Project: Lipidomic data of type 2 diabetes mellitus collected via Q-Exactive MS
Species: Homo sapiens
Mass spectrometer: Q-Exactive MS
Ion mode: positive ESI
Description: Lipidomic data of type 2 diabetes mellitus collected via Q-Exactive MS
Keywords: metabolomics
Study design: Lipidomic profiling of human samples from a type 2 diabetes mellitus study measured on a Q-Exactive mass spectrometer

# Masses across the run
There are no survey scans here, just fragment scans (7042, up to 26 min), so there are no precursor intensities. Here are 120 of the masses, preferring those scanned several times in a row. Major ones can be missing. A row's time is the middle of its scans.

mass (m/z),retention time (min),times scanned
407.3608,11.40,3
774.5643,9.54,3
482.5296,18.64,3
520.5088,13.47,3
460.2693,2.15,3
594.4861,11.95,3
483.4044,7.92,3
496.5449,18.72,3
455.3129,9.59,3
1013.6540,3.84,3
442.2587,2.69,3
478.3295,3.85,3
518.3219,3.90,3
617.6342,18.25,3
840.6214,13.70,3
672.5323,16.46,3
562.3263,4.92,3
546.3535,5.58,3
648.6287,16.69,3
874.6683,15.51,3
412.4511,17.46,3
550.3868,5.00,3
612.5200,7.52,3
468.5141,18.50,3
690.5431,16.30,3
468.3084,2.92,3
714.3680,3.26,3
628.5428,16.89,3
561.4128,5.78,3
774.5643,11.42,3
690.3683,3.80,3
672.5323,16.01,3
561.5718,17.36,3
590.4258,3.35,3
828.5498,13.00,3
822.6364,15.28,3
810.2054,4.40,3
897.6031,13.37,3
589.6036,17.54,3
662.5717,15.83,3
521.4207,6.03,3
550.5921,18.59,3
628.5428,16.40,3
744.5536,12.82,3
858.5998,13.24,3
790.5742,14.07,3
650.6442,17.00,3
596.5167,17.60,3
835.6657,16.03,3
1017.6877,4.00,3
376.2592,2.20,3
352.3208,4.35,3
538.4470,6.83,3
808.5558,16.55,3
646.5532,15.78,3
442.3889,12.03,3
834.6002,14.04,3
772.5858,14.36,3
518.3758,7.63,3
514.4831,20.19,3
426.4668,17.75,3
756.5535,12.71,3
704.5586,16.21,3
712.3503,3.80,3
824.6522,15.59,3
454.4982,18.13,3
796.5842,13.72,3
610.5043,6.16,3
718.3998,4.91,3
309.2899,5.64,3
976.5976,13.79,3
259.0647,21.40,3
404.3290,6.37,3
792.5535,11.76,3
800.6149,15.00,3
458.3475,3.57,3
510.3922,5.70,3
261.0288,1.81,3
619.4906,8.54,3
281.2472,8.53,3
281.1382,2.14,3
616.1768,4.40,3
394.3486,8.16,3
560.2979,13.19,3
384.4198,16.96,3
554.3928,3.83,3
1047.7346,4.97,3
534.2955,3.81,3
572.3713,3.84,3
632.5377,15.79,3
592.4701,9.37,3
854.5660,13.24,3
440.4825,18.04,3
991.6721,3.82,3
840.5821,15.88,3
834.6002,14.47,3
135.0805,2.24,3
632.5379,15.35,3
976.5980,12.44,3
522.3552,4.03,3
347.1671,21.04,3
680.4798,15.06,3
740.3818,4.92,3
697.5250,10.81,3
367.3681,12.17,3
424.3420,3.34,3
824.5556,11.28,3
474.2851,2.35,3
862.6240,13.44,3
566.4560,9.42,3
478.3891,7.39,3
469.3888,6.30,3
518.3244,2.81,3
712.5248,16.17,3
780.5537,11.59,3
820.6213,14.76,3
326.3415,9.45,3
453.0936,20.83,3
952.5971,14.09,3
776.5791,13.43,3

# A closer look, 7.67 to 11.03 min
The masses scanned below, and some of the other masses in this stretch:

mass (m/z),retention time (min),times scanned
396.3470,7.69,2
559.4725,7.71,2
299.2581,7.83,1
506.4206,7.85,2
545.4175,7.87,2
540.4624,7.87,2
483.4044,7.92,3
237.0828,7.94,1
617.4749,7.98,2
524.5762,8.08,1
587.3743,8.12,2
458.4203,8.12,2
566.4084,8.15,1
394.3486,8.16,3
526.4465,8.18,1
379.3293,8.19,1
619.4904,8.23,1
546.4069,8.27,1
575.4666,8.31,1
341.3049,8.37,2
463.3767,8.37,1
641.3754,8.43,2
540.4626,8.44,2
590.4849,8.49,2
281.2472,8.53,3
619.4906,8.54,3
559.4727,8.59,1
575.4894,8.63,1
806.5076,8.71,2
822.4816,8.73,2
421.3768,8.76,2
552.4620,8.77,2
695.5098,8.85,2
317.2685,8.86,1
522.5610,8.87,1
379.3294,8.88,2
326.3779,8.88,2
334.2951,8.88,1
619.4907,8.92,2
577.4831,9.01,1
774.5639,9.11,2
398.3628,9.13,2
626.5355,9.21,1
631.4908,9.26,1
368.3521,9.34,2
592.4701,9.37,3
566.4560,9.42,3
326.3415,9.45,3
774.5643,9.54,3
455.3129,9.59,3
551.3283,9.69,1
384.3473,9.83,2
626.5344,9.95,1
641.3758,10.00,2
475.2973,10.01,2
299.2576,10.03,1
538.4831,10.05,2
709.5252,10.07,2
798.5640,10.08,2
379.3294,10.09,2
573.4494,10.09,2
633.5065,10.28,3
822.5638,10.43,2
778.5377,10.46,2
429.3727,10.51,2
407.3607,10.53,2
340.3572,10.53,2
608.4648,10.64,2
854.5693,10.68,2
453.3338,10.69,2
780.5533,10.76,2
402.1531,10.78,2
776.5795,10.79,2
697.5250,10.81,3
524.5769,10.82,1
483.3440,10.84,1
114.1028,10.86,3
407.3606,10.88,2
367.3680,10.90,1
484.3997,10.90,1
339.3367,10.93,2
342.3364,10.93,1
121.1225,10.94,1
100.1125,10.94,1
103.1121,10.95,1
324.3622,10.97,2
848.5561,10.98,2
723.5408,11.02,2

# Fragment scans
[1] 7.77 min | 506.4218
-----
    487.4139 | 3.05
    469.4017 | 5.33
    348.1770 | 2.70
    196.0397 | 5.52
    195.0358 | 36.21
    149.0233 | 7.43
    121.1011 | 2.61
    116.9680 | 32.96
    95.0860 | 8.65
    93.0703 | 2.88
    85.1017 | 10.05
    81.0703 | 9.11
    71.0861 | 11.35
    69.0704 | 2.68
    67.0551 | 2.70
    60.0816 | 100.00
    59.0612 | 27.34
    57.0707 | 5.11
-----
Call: By mass alone: 149.0233 C8H5O3+, 95.0860 C7H11+, 85.1017 C6H13+, 81.0703 C6H9+, 71.0861 C5H11+. Formula: undetermined. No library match.

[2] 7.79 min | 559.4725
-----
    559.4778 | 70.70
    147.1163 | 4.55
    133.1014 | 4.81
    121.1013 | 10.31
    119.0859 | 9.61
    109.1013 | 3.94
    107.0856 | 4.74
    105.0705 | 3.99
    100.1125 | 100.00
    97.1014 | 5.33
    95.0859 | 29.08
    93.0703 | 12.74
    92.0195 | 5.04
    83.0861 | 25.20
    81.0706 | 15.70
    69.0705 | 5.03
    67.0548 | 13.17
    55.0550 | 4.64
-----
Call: By mass alone: 121.1013 C9H13+, 119.0859 C9H11+, 100.1125 C6H14N+, 97.1014 C7H13+, 95.0859 C7H11+, 93.0703 C7H9+, 83.0861 C6H11+, 81.0706 C6H9+, 69.0705 C5H9+, 67.0548 C5H7+. Formula: undetermined. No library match.

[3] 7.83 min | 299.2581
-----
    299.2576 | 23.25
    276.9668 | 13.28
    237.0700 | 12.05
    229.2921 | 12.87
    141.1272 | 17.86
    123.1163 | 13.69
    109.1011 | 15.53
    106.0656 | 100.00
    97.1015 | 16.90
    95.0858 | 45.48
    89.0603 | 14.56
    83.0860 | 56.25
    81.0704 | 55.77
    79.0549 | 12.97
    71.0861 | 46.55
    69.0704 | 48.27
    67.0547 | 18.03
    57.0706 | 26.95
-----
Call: Ion formula C18H35O3+; adduct and structure open.
Fragment ions: 299.2576 C18H35O3+ precursor | 141.1272 C9H17O+ | 123.1163 C9H15+ | 109.1011 C8H13+ | 97.1015 C7H13+ | 95.0858 C7H11+ | 83.0860 C6H11+ | 81.0704 C6H9+ | 79.0549 C6H7+ | 71.0861 C5H11+ | 69.0704 C5H9+ | 67.0547 C5H7+ | 57.0706 C4H9+
Chance of each structure: FA 18:1+1O, CCCCCCCCC1OC1CCCCCCCC(=O)O as [M+H]+, p=0.25 | 9,10-Dihydroxystearic acid, CCCCCCCCC(O)C(O)CCCCCCCC(=O)O as [M+H-H2O]+, p=0.05 | other, p=0.70

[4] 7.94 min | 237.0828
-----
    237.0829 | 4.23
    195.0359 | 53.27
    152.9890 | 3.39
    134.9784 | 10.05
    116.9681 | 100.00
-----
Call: Likely inorganic or metal-containing ion.

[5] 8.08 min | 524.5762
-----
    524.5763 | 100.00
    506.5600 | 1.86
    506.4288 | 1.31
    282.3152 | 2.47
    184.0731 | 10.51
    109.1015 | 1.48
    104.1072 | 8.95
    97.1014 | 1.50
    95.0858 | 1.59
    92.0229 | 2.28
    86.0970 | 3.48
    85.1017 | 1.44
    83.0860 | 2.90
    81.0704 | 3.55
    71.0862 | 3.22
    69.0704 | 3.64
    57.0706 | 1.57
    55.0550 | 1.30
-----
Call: By mass alone: 109.1015 C8H13+, 104.1072 C5H14NO+, 97.1014 C7H13+, 95.0858 C7H11+, 86.0970 C5H12N+, 85.1017 C6H13+, 83.0860 C6H11+, 81.0704 C6H9+, 71.0862 C5H11+, 69.0704 C5H9+. Often a marker: 104.1072 (choline); isomers are possible. Formula: undetermined. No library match.

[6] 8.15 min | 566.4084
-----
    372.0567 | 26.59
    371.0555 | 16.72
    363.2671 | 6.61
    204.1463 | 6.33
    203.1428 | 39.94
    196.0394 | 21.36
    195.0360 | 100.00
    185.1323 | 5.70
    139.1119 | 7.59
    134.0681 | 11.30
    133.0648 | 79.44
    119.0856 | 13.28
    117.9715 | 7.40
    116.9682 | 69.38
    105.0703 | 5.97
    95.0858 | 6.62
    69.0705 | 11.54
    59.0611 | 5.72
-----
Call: By mass alone: 139.1119 C9H15O+, 133.0648 C9H9O+, 119.0856 C9H11+, 105.0703 C8H9+, 95.0858 C7H11+, 69.0705 C5H9+. Formula: undetermined. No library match.

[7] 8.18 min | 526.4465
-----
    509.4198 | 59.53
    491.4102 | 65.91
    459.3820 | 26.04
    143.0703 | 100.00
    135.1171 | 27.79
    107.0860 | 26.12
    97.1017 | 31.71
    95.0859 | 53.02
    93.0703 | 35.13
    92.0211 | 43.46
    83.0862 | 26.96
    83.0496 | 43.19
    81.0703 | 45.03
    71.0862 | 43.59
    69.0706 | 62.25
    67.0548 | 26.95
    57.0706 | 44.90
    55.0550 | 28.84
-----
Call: Likely formula C31H56O5 ([M+NH4]+, ion C31H60NO5+).
Fragment ions: 491.4102 C31H55O4+ (loss of H2O + NH3) | 143.0703 C7H11O3+ | 135.1171 C10H15+ | 107.0860 C8H11+ | 97.1017 C7H13+ | 95.0859 C7H11+ | 93.0703 C7H9+ | 83.0862 C6H11+ | 83.0496 C5H7O+ | 81.0703 C6H9+ | 71.0862 C5H11+ | 69.0706 C5H9+ | 67.0548 C5H7+ | 57.0706 C4H9+ | 55.0550 C4H7+

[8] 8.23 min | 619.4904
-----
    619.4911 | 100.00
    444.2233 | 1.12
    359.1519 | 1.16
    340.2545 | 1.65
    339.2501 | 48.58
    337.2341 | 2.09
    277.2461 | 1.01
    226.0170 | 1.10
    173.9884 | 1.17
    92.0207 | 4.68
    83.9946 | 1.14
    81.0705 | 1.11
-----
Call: Best ion formula, uncertain: C36H68NaO6+. This scan alone may not settle the call.

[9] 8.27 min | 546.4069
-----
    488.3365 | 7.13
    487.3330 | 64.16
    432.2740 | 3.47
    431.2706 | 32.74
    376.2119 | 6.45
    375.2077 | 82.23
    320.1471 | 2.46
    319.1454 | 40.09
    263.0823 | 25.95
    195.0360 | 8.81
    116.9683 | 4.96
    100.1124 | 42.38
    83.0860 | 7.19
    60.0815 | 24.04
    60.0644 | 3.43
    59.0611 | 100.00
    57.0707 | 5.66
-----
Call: By mass alone: 100.1124 C6H14N+, 83.0860 C6H11+. Formula: undetermined. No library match.

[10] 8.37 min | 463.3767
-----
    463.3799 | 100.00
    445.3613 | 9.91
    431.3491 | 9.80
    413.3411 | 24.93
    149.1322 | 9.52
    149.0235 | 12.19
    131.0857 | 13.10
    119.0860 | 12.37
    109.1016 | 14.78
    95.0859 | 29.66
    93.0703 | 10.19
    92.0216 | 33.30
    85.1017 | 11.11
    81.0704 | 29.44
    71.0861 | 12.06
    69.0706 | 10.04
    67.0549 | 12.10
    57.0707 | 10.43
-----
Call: Best ion formula, uncertain: C29H51O4+.
Fragment ions: 463.3799 C29H51O4+ precursor | 149.1322 C11H17+ | 149.0235 C8H5O3+ | 131.0857 C10H11+ | 119.0860 C9H11+ | 109.1016 C8H13+ | 95.0859 C7H11+ | 93.0703 C7H9+ | 85.1017 C6H13+ | 81.0704 C6H9+ | 71.0861 C5H11+ | 69.0706 C5H9+ | 67.0549 C5H7+ | 57.0707 C4H9+

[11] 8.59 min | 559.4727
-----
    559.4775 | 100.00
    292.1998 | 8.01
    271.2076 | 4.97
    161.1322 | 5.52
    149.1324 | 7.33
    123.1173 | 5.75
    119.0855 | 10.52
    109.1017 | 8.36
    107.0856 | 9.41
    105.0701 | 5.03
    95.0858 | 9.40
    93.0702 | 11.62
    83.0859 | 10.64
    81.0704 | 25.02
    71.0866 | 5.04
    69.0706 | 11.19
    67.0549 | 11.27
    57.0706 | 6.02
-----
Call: Formula candidates: C36H63O4+, score 0.71. If right, neutral C36H62O4, [M+H]+. If C36H63O4+: fragment formulas: 161.1322 C12H17+, 149.1324 C11H17+, 123.1173 C9H15+, 119.0855 C9H11+, 109.1017 C8H13+, 107.0856 C8H11+, 105.0701 C8H9+, 95.0858 C7H11+, 93.0702 C7H9+, 83.0859 C6H11+, 81.0704 C6H9+, 71.0866 C5H11+, 69.0706 C5H9+, 67.0549 C5H7+, 57.0706 C4H9+. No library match.

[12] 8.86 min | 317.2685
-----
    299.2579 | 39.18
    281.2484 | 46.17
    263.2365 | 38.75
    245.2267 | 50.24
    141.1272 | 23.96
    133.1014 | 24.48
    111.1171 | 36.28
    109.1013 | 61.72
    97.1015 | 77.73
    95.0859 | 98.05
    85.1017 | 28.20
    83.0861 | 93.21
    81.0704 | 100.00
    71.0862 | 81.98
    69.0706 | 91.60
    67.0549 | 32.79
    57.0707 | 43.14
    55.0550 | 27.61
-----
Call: C18H36O4, [M+H]+: 9,10-Dihydroxystearic acid or an isomer (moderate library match). C(CCCCCCC)C(O)C(O)CCCCCCCC(=O)O Shorthand FA 18:0;O2. Branching and double-bond position are not determined by this spectrum.
Fragment ions: 109.1013 C8H13+ | 97.1015 C7H13+ | 95.0859 C7H11+ | 83.0861 C6H11+ | 81.0704 C6H9+ | 71.0862 C5H11+ | 69.0706 C5H9+ | 67.0549 C5H7+ | 57.0707 C4H9+ | 55.0550 C4H7+

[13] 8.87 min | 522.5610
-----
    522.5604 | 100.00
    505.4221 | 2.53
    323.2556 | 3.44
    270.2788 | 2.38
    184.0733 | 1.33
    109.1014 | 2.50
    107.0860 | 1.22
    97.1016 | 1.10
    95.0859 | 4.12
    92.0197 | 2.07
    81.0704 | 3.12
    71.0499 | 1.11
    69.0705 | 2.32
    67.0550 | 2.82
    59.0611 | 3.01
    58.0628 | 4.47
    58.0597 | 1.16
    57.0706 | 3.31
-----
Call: By mass alone: 109.1014 C8H13+, 107.0860 C8H11+, 97.1016 C7H13+, 95.0859 C7H11+, 81.0704 C6H9+, 71.0499 C4H7O+, 69.0705 C5H9+, 59.0611 C2H7N2+. Formula: undetermined. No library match.

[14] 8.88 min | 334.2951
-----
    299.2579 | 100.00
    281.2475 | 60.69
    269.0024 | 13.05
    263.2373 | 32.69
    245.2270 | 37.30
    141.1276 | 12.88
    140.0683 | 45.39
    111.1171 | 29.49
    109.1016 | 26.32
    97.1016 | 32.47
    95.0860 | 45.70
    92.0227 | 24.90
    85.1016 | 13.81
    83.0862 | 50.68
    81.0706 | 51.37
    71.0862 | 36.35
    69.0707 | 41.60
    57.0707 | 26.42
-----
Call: Comes out with scan 12, and together they fit one molecule, C18H36O4, as [M+H]+ there and [M+NH4]+ here. So this ion is probably C18H40NO4+.
Fragment ions: 281.2475 C18H33O2+ (loss of 2 H2O + NH3) | 263.2373 C18H31O+ | 245.2270 C18H29+ | 141.1276 C9H17O+ | 111.1171 C8H15+ | 109.1016 C8H13+ | 97.1016 C7H13+ | 95.0860 C7H11+ | 85.1016 C6H13+ | 83.0862 C6H11+ | 81.0706 C6H9+ | 71.0862 C5H11+ | 69.0707 C5H9+ | 57.0707 C4H9+

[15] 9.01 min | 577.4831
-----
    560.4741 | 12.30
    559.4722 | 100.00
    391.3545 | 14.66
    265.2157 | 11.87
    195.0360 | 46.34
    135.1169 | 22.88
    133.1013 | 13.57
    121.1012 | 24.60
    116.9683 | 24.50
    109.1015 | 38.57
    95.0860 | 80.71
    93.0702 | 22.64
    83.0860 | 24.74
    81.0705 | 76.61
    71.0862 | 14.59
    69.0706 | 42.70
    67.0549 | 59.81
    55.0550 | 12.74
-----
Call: Best ion formula, uncertain: C36H65O5+. This spectrum alone may not be enough to confirm it.
Fragment ions: 559.4722 C36H63O4+ (loss of H2O) | 135.1169 C10H15+ | 133.1013 C10H13+ | 121.1012 C9H13+ | 109.1015 C8H13+ | 95.0860 C7H11+ | 93.0702 C7H9+ | 83.0860 C6H11+ | 81.0705 C6H9+ | 71.0862 C5H11+ | 69.0706 C5H9+ | 67.0549 C5H7+ | 55.0550 C4H7+

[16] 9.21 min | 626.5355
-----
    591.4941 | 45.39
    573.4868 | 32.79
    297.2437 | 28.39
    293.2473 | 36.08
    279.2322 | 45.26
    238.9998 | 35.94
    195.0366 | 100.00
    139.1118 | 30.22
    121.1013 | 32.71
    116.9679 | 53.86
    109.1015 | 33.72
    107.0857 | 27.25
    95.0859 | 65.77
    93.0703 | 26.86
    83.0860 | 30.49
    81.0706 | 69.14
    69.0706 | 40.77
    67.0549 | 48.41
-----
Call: Likely formula C37H68O6 ([M+NH4]+, ion C37H72NO6+).
Fragment ions: 297.2437 C18H33O3+ | 279.2322 C18H31O2+ | 139.1118 C9H15O+ | 121.1013 C9H13+ | 109.1015 C8H13+ | 107.0857 C8H11+ | 95.0859 C7H11+ | 93.0703 C7H9+ | 83.0860 C6H11+ | 81.0706 C6H9+ | 69.0706 C5H9+ | 67.0549 C5H7+

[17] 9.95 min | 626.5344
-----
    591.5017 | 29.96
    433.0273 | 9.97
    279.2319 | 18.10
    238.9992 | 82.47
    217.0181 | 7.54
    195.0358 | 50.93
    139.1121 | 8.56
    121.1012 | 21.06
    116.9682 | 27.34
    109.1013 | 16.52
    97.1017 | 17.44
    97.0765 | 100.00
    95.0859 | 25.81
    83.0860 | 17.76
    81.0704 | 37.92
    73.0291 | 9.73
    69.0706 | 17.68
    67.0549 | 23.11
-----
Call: Best ion formula, uncertain: C37H72NO6+. This scan alone may not settle the call.

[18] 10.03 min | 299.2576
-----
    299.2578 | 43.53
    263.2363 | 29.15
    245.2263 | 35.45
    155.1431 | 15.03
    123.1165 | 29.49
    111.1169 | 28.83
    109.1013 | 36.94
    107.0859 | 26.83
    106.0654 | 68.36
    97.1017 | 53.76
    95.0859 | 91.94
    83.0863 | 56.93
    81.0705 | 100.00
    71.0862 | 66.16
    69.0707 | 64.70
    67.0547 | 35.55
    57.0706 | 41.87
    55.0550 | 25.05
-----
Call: Ion formula C18H35O3+; adduct and structure open.
Fragment ions: 299.2578 C18H35O3+ precursor | 245.2263 C18H29+ (loss of 3 H2O) | 155.1431 C10H19O+ | 123.1165 C9H15+ | 111.1169 C8H15+ | 109.1013 C8H13+ | 107.0859 C8H11+ | 97.1017 C7H13+ | 95.0859 C7H11+ | 83.0863 C6H11+ | 81.0705 C6H9+ | 71.0862 C5H11+ | 69.0707 C5H9+ | 67.0547 C5H7+ | 57.0706 C4H9+ | 55.0550 C4H7+

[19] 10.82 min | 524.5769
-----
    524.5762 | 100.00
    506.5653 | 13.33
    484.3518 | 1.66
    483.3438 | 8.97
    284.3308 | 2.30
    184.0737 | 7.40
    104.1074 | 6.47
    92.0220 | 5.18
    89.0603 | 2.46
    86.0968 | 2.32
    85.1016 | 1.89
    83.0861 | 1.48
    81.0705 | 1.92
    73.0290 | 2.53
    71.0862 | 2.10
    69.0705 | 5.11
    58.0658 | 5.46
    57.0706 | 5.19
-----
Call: By mass alone: 104.1074 C5H14NO+, 89.0603 C4H9O2+, 86.0968 C5H12N+, 85.1016 C6H13+, 83.0861 C6H11+, 81.0705 C6H9+, 73.0290 C3H5O2+, 71.0862 C5H11+, 69.0705 C5H9+, 58.0658 C3H8N+. Often a marker: 104.1074 (choline), 89.0603 (polyethylene glycol unit); isomers are possible. Formula: undetermined. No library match.

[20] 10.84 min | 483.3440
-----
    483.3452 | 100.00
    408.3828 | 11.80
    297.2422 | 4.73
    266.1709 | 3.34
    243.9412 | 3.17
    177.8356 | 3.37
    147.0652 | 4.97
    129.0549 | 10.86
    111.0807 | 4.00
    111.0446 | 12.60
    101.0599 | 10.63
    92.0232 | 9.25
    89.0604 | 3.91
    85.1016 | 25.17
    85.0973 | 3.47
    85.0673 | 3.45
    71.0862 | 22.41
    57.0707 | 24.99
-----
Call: Likely formula C29H48O4 ([M+Na]+, ion C29H48NaO4+). Another ion of the same compound would help confirm this.
Fragment ions: 483.3452 C29H48NaO4+ precursor | 147.0652 C6H11O4+ | 129.0549 C6H9O3+ | 111.0807 C7H11O+ | 111.0446 C6H7O2+ | 101.0599 C5H9O2+ | 85.1016 C6H13+ | 71.0862 C5H11+ | 57.0707 C4H9+

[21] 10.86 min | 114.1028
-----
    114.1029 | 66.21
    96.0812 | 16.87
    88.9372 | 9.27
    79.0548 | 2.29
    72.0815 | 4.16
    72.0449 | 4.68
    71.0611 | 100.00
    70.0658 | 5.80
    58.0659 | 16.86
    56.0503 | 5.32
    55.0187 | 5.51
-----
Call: Likely formula C5H11N3 ([M+H]+, ion C5H12N3+).
Fragment ions: 114.1029 C5H12N3+ precursor | 72.0815 C4H10N+ (loss of CH2N2) | 71.0611 C3H7N2+ (loss of C2H5N) | 70.0658 C4H8N+ (loss of CH4N2) | 58.0659 C3H8N+ (loss of C2H4N2) | 56.0503 C3H6N+ (loss of C2H6N2)

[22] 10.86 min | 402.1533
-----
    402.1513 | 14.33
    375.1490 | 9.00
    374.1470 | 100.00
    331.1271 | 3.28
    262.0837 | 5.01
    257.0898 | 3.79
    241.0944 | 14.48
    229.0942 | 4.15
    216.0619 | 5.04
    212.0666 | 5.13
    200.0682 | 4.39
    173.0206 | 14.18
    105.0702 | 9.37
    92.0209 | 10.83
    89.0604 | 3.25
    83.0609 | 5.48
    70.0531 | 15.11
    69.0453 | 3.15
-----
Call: By mass alone: 105.0702 C8H9+, 83.0609 C4H7N2+. Formula: undetermined. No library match.

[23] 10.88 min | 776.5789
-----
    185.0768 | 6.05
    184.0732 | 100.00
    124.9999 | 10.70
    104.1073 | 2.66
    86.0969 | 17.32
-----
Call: Likely formula C42H82NO9P ([M+H]+, ion C42H83NO9P+).
Fragment ions: 184.0732 C5H15NO4P+ | 124.9999 C2H6O4P+ | 86.0969 C5H12N+

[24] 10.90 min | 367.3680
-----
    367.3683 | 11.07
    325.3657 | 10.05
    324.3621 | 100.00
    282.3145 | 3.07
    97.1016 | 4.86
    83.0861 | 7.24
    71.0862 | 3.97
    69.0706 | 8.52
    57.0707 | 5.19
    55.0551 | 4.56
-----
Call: Likely formula C23H46N2O ([M+H]+, ion C23H47N2O+).

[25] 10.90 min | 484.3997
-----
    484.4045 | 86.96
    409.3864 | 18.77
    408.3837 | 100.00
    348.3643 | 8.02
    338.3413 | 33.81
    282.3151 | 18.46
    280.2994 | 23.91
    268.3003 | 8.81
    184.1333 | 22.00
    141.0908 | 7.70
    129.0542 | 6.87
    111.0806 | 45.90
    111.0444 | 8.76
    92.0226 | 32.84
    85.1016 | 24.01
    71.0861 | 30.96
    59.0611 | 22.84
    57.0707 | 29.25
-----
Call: By mass alone: 111.0806 C7H11O+, 111.0444 C6H7O2+, 85.1016 C6H13+, 71.0861 C5H11+. Formula: undetermined. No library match.

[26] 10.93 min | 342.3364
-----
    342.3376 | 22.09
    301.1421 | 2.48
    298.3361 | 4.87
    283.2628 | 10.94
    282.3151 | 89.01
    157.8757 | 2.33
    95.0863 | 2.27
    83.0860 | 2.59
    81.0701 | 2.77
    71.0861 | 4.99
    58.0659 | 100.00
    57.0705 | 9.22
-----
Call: Likely formula C21H43NO2 ([M+H]+, ion C21H44NO2+).
Fragment ions: 342.3376 C21H44NO2+ precursor | 71.0861 C5H11+ | 58.0659 C3H8N+ | 57.0705 C4H9+

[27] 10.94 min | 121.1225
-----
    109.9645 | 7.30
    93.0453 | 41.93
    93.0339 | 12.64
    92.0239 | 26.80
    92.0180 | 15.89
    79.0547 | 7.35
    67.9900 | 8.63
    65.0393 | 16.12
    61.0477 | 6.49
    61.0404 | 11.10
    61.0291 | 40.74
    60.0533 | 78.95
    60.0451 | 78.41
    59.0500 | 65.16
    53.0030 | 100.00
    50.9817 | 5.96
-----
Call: Formula: undetermined. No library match.

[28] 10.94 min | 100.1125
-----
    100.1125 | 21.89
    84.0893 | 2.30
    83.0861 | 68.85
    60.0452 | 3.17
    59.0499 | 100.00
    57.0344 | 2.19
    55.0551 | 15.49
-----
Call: Ion formula C6H14N+; adduct and structure open.

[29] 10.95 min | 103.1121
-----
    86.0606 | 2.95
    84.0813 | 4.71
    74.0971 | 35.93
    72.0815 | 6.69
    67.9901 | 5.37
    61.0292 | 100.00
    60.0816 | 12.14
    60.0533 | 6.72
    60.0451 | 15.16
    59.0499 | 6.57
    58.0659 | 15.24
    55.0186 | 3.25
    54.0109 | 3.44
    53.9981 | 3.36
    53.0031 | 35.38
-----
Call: By mass alone: 74.0971 C4H12N+, 72.0815 C4H10N+. Formula: undetermined. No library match.

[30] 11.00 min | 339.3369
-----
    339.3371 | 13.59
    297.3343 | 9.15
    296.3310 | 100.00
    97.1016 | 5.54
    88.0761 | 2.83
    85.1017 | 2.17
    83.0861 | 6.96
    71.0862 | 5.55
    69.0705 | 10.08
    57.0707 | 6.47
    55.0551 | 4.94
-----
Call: Ion formula C21H43N2O+; adduct and structure open.

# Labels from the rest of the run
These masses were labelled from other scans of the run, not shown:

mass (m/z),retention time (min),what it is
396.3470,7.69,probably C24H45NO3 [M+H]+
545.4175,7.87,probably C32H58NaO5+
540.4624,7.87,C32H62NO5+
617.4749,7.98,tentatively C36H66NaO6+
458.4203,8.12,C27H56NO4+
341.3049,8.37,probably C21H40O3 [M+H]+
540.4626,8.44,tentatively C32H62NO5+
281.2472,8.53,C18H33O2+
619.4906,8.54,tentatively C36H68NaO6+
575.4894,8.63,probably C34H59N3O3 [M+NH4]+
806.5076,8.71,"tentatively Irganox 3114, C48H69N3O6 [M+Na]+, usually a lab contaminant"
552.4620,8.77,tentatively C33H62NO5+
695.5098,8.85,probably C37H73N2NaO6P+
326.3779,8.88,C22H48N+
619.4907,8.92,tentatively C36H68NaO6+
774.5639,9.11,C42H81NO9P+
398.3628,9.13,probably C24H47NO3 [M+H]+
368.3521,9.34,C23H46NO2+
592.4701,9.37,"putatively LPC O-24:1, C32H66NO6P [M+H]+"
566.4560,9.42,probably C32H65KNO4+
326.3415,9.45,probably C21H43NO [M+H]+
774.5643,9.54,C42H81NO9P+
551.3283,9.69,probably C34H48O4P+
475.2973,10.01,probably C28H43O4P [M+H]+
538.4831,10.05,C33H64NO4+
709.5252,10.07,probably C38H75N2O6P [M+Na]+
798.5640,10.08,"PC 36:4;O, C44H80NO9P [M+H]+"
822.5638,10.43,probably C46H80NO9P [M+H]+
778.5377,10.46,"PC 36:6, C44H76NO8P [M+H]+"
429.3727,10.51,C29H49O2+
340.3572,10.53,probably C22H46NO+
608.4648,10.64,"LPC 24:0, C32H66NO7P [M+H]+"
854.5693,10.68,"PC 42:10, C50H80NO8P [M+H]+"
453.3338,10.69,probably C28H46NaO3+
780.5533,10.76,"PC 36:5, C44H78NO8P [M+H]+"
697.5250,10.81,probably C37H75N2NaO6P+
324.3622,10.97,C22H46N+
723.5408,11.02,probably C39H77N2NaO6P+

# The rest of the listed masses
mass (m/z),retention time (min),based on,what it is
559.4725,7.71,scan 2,unassigned
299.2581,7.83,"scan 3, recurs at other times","C18H35O3+ (perhaps background, or a peak's tail)"
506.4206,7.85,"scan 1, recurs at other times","unassigned (perhaps background, or a peak's tail)"
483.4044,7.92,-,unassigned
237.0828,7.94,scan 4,probably an inorganic or metal-containing ion
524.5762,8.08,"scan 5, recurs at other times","unassigned (perhaps background, or a peak's tail)"
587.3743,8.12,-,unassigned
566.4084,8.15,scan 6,unassigned
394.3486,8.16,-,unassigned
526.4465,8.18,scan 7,probably C31H56O5 [M+NH4]+
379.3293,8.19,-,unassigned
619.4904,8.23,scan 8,tentatively C36H68NaO6+
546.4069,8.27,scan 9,unassigned
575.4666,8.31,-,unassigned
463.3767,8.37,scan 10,tentatively C29H51O4+
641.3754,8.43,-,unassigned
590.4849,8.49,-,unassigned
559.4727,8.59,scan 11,unassigned
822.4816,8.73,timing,"probably [M+K]+ of the molecule that gives 806.5076 (tentatively Irganox 3114), usually a lab contaminant"
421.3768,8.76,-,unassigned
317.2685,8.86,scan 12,"tentatively 9,10-Dihydroxystearic acid or an isomer, C18H36O4 [M+H]+"
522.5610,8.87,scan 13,unassigned
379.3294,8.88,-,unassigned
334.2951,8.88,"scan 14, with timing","probably [M+NH4]+ of the molecule that gives 317.2685 (tentatively 9,10-Dihydroxystearic acid or an isomer)"
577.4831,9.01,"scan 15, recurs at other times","tentatively C36H65O5+ (perhaps background, or a peak's tail)"
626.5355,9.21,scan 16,probably C37H68O6 [M+NH4]+
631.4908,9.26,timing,probably [M+Na]+ of the molecule that gives 626.5355 (C37H68O6)
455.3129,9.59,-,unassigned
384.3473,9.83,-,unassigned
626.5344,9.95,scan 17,tentatively C37H72NO6+
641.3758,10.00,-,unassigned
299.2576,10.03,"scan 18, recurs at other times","C18H35O3+ (perhaps background, or a peak's tail)"
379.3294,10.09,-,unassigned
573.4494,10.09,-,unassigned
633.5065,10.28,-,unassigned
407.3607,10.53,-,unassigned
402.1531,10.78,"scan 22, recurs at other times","unassigned (perhaps background, or a peak's tail)"
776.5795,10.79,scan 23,probably C42H82NO9P [M+H]+
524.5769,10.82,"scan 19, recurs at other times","unassigned (perhaps background, or a peak's tail)"
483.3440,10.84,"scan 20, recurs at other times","probably C29H48O4 [M+Na]+ (perhaps background, or a peak's tail)"
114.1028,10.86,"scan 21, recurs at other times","probably C5H11N3 [M+H]+ (perhaps background, or a peak's tail)"
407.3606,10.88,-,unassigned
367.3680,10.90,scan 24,probably C23H46N2O [M+H]+
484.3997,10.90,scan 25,unassigned
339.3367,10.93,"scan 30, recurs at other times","probably C21H43N2O+ (perhaps background, or a peak's tail)"
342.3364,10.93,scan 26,probably C21H43NO2 [M+H]+
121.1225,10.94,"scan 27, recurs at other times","unassigned (perhaps background, or a peak's tail)"
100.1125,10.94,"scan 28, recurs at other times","probably C6H14N+ (perhaps background, or a peak's tail)"
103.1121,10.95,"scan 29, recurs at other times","unassigned (perhaps background, or a peak's tail)"
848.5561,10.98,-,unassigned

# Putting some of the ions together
- At 8.71 min, 2 masses probably come from one molecule, tentatively Irganox 3114 (C48H69N3O6), usually a lab contaminant: 806.5076 [M+Na]+ and 822.4816 [M+K]+.
- At 8.86 min, 2 masses probably come from one molecule, tentatively 9,10-Dihydroxystearic acid or an isomer (C18H36O4): 317.2685 [M+H]+ and 334.2951 [M+NH4]+.
- At 9.21 min, 2 masses probably come from one molecule, C37H68O6: 626.5355 [M+NH4]+ and 631.4908 [M+Na]+.